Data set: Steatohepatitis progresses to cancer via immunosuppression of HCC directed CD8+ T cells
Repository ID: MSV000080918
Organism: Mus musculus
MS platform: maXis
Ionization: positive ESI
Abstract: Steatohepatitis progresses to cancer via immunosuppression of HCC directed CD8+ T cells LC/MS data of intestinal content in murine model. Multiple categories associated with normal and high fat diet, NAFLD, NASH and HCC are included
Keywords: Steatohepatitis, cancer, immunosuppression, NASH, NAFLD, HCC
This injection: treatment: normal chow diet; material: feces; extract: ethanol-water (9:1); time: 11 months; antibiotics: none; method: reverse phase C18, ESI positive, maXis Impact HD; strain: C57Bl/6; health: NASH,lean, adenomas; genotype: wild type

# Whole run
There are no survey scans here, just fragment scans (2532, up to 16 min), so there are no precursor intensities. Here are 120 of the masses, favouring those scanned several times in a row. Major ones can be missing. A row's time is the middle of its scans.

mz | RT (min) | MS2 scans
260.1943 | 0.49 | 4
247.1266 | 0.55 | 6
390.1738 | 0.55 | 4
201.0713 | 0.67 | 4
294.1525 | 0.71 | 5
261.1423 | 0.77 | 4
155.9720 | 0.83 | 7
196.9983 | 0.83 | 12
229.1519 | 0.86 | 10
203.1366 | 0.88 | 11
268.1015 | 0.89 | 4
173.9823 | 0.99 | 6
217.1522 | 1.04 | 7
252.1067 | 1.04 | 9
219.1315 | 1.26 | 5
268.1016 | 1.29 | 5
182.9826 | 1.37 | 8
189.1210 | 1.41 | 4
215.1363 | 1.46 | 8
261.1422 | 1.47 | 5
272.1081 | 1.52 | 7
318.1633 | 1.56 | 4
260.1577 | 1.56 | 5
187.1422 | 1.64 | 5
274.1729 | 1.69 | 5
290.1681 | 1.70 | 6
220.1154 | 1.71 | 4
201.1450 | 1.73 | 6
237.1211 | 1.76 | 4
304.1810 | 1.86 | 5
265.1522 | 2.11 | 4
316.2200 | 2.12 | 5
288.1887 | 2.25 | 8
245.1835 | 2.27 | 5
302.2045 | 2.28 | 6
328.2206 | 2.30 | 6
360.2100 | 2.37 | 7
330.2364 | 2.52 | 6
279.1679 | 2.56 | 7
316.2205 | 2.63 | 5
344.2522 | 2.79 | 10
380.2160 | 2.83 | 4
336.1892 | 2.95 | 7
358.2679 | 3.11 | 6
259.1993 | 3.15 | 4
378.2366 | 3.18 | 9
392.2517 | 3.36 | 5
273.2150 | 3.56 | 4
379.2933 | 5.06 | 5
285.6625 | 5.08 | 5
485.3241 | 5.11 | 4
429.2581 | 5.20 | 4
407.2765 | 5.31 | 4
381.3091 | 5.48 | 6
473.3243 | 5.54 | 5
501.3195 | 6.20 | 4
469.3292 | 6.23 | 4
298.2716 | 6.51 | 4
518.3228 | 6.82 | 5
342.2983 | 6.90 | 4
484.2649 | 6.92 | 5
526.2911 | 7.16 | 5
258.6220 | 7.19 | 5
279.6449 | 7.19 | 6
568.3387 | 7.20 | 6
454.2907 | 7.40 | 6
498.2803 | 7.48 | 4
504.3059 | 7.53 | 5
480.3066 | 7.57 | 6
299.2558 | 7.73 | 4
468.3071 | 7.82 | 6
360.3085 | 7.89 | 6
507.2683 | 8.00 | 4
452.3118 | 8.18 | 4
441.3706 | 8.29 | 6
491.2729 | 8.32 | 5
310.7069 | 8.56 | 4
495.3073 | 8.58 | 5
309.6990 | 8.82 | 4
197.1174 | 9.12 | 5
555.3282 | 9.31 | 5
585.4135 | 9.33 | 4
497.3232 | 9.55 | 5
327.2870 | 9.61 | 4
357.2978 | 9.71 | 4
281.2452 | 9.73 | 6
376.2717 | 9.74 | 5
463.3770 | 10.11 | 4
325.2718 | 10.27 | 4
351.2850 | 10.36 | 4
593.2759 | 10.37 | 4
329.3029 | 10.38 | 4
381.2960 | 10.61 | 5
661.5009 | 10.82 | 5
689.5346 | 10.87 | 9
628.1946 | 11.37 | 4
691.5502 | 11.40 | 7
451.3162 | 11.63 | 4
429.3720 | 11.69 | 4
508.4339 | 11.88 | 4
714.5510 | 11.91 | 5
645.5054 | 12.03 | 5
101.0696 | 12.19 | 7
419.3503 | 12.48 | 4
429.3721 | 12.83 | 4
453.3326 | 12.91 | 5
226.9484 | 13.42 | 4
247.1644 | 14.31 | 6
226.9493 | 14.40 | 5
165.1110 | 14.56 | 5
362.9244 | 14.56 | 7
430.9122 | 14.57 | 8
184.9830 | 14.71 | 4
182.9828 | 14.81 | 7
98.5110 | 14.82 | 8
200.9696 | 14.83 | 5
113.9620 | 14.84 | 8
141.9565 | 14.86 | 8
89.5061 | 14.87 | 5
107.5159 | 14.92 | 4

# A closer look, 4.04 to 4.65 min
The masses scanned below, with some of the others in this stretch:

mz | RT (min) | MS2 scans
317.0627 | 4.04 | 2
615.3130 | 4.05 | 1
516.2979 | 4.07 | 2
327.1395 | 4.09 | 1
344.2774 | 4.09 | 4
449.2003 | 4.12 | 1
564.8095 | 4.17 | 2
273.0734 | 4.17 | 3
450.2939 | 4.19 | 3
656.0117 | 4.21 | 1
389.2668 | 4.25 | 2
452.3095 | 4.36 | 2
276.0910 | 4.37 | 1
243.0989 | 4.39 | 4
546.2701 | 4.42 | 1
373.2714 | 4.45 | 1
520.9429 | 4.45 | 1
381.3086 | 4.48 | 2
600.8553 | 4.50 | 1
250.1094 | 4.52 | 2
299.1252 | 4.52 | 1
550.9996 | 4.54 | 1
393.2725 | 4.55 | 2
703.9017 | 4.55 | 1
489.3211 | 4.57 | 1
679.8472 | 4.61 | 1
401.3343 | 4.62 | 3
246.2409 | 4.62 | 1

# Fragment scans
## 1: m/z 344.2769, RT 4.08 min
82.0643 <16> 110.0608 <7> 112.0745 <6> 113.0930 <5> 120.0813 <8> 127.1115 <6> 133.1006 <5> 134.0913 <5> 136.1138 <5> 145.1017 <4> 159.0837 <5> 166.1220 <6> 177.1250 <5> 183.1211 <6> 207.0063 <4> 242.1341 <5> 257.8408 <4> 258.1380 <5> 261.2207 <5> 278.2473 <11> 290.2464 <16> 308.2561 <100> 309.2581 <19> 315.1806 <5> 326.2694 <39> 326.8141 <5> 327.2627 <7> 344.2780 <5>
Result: Ion formula C19H38NO4+; adduct and structure open. Estimated probability 1.00.
Fragment ions:
m/z 82.0643 C5H8N+
m/z 112.0745 C6H10NO+
m/z 127.1115 C8H15O+
m/z 133.1006 C10H13+
m/z 166.1220 C10H16NO+
m/z 177.1250 C12H17O+
m/z 261.2207 C18H29O+
m/z 278.2473 C18H32NO+
m/z 290.2464 C19H32NO+ loss of 3 H2O
m/z 308.2561 C19H34NO2+ loss of 2 H2O
m/z 344.2780 precursor

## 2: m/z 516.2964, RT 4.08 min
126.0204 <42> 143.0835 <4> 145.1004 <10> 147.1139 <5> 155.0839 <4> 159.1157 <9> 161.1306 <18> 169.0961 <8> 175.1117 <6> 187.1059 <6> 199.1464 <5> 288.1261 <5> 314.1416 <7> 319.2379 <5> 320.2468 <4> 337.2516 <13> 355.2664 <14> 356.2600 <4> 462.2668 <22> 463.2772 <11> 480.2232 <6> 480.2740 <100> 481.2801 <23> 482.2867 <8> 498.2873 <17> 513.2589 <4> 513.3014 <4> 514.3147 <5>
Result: Formula C26H45NO7S, ion [M+H]+. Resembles taurohyocholic acid (CC(CCC(=O)NCCS(=O)(=O)O)C1CCC2C3C(O)C(O)C4CC(O)CCC4(C)C3CCC12C) but not peak for peak; possibly an isomer. Belongs to Lipids and lipid-like molecules / Steroids and steroid derivatives.
Fragment ions:
m/z 126.0204 C2H8NO3S+
m/z 319.2379 C24H31+
m/z 480.2740 C26H42NO5S+ loss of 2 H2O
m/z 498.2873 C26H44NO6S+ loss of H2O

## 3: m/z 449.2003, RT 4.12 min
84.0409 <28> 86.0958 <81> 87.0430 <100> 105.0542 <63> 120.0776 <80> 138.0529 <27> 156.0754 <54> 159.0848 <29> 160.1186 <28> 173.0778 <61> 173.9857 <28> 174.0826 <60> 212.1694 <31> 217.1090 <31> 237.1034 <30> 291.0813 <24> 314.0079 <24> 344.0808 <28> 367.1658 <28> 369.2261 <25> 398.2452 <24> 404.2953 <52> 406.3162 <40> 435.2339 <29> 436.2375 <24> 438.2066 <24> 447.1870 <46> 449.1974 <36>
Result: Small ions: 105.0542 C4H9O3+, 87.0430 C4H7O2+, 86.0958 C5H12N+.

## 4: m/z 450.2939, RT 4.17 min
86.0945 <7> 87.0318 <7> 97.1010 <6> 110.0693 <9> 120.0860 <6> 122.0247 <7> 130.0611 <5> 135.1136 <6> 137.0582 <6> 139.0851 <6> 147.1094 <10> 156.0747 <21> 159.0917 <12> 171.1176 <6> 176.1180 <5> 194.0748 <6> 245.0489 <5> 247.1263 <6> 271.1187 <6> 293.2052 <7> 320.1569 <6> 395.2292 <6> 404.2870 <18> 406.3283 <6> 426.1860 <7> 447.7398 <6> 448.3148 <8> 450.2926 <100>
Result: Tentative composition C24H40N3O5+.

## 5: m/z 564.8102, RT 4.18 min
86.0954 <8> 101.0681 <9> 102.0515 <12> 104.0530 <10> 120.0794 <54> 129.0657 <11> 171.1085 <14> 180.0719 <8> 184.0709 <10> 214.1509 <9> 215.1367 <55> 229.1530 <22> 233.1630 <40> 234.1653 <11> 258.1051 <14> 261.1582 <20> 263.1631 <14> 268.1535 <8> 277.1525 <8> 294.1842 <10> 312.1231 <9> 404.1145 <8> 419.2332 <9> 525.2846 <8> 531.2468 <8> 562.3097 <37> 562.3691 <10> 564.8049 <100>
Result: Small ions: 120.0794 C8H10N+, 86.0954 C5H12N+.

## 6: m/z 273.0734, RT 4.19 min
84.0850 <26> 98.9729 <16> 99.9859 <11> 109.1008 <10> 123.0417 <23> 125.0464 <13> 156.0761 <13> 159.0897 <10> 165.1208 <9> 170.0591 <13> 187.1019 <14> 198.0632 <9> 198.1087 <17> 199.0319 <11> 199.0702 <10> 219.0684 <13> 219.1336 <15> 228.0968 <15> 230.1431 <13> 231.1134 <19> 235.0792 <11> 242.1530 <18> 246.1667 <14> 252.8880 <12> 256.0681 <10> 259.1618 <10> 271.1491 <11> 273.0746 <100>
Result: Ion formula C15H13O5+; adduct and structure open. This scan alone may not settle the call. Much of the strong signal is not assigned to this ion.

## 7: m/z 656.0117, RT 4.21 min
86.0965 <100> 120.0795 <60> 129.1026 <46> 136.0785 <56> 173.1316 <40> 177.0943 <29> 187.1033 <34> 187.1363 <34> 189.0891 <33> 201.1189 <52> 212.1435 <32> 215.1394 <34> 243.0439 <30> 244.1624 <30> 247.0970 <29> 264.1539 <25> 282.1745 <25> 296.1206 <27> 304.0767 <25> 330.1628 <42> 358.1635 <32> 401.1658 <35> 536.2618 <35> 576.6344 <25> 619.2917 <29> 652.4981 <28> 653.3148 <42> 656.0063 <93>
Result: Small ions: 173.1316 C13H17+, 120.0795 C8H10N+, 86.0965 C5H12N+.

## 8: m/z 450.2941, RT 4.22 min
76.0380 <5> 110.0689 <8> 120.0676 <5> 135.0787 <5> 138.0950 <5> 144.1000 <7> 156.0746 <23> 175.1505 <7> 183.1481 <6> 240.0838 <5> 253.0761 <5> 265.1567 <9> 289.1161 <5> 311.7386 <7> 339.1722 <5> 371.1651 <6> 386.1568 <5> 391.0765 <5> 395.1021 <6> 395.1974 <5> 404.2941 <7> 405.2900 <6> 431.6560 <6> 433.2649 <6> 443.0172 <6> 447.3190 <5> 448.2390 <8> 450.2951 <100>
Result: Tentative composition C24H40N3O5+.

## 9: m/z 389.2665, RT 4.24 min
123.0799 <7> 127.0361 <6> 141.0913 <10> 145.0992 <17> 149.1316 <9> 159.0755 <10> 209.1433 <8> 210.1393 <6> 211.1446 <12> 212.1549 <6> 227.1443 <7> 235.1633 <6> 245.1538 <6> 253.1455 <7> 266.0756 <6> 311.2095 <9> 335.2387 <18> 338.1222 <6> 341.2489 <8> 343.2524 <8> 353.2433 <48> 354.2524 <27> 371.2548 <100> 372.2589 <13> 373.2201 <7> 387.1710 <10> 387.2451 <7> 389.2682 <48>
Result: Ion formula C24H37O4+; adduct and structure open. Estimated probability 1.00. Class: Steroids and steroid derivatives.
Possible structures (probability):
3,12-Diketocholanic acid, CC(CCC(=O)O)C1CCC2C3CCC4CC(=O)CCC4(C)C3CC(=O)C12C as [M+H]+, p=0.12
3beta-Hydroxy-11-oxo-5beta-chol-8-en-24-oic Acid, CC(CCC(=O)O)C1CCC2C3=C(C(=O)CC21C)C1(C)CCC(O)CC1CC3 as [M+H]+, p=0.06
3beta,7alpha,12alpha-Trihydroxychol-5-en-24-oic Acid, CC(CCC(=O)O)C1CCC2C3C(O)C=C4CC(O)CCC4(C)C3CC(O)C12C as [M+H-H2O]+, p=0.04
something else, p=0.78
Fragment ions:
m/z 123.0799 C8H11O+
m/z 145.0992 C11H13+
m/z 149.1316 C11H17+
m/z 353.2433 C24H33O2+ loss of 2 H2O
m/z 354.2524 C24H34O2+•
m/z 371.2548 C24H35O3+ loss of H2O
m/z 389.2682 precursor

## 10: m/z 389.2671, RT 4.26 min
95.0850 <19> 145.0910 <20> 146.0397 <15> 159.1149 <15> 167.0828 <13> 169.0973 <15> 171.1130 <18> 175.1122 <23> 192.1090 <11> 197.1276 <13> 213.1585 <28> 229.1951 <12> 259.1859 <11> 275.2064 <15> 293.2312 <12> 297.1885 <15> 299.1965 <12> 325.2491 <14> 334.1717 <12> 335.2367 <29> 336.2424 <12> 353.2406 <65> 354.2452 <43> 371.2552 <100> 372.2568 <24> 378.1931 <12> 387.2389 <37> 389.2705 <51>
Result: Precursor loses H2O to 371.2552, CH2O2 + H2O to 325.2491. Small ions: 159.1149 C12H15+, 95.0850 C7H11+.

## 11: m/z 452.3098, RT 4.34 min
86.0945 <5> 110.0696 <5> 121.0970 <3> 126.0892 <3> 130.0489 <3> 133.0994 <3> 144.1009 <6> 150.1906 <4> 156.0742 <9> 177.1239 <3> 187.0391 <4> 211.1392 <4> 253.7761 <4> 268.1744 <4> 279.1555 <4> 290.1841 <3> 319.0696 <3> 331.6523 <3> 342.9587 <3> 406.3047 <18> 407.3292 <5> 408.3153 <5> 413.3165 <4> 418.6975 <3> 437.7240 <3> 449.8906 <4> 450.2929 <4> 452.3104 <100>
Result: Tentative composition C24H42N3O5+. This scan alone may not settle the call.

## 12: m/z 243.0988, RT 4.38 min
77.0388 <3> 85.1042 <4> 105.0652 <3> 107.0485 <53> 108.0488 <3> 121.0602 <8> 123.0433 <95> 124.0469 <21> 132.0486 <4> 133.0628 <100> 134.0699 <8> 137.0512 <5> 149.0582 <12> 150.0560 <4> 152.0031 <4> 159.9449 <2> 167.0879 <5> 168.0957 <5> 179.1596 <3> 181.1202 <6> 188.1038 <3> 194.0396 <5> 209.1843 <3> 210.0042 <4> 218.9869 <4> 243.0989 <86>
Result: C15H15O3+; most likely C15H14O3 as [M+H]+. No structure assigned. This scan alone may not settle the call. Estimated probability 0.72.
Possible structures for C15H14O3 [M+H]+ (probability):
Equol, Oc1ccc(C2COc3cc(O)ccc3C2)cc1, p=0.22
3-(3-hydroxyphenyl)-3,4-dihydro-2H-1-benzopyran-7-ol, Oc1cccc(C2COc3cc(O)ccc3C2)c1, p=0.11
4-(4-hydroxyphenyl)-3,4-dihydro-2H-chromen-7-ol, Oc1ccc(C2CCOc3cc(O)ccc32)cc1, p=0.04
something else, p=0.63
Fragment ions:
m/z 107.0485 C7H7O+
m/z 123.0433 C7H7O2+
m/z 133.0628 C9H9O+
m/z 149.0582 C9H9O2+ loss of C6H6O
m/z 243.0989 precursor

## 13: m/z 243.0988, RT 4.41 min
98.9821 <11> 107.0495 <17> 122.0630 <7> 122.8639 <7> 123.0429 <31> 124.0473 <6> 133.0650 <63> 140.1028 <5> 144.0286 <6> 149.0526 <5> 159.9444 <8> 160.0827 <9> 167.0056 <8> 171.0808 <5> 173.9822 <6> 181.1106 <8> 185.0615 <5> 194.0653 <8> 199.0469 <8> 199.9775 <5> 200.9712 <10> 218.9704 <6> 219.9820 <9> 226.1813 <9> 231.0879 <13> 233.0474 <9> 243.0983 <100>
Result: Tentative composition C15H15O3+.

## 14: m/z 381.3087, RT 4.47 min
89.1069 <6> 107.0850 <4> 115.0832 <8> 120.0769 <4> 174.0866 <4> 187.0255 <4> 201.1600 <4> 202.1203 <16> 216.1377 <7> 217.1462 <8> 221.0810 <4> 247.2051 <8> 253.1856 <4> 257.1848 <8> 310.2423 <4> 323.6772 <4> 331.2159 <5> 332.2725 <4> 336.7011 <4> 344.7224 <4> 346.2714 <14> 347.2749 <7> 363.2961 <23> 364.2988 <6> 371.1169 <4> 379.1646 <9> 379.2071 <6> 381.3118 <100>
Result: Precursor loses H2O to 363.2961, H2O + NH3 to 346.2714. Formula candidates: C22H41N2O3+, score 0.84. The first would be C22H40N2O3 as [M+H]+. If C22H41N2O3+: assigned product ions: 363.2961 C22H39N2O2+, 346.2714 C22H36NO2+, 257.1848 C13H25N2O3+, 247.2051 C17H27O+, 202.1203 C13H16NO+, 107.0850 C8H11+, 89.1069 C4H13N2+.

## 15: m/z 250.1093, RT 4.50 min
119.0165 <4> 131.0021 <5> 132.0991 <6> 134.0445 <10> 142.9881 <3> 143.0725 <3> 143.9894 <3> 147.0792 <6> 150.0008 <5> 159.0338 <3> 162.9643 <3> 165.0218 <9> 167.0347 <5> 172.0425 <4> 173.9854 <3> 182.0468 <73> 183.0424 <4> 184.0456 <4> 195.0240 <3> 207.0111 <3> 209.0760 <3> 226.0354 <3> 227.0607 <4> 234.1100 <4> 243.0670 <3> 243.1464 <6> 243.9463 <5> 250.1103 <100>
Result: [M+H]+ of C11H15N5S; best candidate, uncertain: N-(3-methylbut-2-enyl)-2-methylsulfanyl-7H-purin-6-amine, CSc1nc(NCC=C(C)C)c2[nH]cnc2n1. This scan alone may not settle the call. Estimated probability 0.53.
Possible structures for C11H15N5S [M+H]+ (probability):
N-(3-methylbut-2-enyl)-2-methylsulfanyl-7H-purin-6-amine, CSc1nc(NCC=C(C)C)c2[nH]cnc2n1, p=0.53
something else, p=0.47
Fragment ions:
m/z 134.0445 C5H4N5+
m/z 165.0218 C6H5N4S+ loss of C5H11N
m/z 182.0468 C6H8N5S+ loss of C5H8
m/z 250.1103 precursor

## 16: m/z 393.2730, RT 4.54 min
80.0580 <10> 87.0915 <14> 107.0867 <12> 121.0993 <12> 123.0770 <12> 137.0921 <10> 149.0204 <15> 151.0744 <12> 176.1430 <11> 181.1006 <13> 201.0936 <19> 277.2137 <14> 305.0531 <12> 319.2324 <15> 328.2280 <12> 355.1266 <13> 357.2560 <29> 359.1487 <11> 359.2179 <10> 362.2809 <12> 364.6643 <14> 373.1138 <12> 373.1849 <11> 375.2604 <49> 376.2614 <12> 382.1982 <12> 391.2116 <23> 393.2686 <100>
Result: Tentative composition C22H37N2O4+.

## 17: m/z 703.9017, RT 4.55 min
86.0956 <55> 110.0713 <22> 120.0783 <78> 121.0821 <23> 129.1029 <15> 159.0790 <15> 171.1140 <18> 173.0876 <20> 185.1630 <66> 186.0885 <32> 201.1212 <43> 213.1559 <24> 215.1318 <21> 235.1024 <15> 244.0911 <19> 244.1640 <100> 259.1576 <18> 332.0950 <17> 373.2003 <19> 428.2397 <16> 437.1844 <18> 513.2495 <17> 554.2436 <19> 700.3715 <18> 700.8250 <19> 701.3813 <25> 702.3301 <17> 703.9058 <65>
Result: Small ions: 86.0956 C5H12N+.

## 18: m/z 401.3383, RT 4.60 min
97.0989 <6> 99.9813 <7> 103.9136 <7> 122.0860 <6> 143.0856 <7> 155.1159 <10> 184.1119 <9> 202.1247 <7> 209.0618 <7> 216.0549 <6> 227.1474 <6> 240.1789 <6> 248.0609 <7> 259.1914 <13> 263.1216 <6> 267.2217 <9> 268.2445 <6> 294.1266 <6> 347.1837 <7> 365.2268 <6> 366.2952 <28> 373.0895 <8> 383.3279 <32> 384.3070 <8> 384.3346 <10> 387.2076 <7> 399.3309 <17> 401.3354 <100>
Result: Tentative composition C27H45O2+.

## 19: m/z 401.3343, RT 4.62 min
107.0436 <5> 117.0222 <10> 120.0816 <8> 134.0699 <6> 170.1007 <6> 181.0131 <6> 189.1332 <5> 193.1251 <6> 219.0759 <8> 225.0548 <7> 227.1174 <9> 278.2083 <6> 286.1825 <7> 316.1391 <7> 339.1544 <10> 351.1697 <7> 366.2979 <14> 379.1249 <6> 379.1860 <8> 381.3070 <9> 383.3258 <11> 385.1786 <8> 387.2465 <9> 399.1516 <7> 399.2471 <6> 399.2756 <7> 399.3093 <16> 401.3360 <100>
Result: Tentative composition C22H45N2O4+. This scan alone may not settle the call.

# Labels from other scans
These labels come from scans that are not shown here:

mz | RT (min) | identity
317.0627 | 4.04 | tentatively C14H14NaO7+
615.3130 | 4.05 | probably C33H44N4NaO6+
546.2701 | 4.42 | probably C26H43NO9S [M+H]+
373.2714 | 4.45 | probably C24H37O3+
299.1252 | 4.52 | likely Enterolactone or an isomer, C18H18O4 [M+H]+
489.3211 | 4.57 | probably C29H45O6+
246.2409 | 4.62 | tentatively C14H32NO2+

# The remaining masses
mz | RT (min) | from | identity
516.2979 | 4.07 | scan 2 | tentatively taurohyocholic acid or an isomer, C26H45NO7S [M+H]+
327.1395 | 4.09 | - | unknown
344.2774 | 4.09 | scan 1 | C19H38NO4+
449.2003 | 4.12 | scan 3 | unknown
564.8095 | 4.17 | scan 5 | unknown
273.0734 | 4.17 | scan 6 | probably C15H13O5+ (the spectrum may be mixed)
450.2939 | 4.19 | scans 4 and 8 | tentatively C24H40N3O5+
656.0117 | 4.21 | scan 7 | unknown
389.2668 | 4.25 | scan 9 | C24H37O4+
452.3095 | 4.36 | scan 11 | tentatively C24H42N3O5+
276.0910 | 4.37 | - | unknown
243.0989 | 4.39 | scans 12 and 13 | probably C15H14O3 [M+H]+
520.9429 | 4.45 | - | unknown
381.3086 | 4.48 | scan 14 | unknown
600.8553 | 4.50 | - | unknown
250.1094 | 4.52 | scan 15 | tentatively N-(3-methylbut-2-enyl)-2-methylsulfanyl-7H-purin-6-amine, C11H15N5S [M+H]+
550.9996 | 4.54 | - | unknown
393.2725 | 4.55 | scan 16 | tentatively C22H37N2O4+
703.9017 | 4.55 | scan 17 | unknown
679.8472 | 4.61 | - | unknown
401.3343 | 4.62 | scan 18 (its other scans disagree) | tentatively C27H45O2+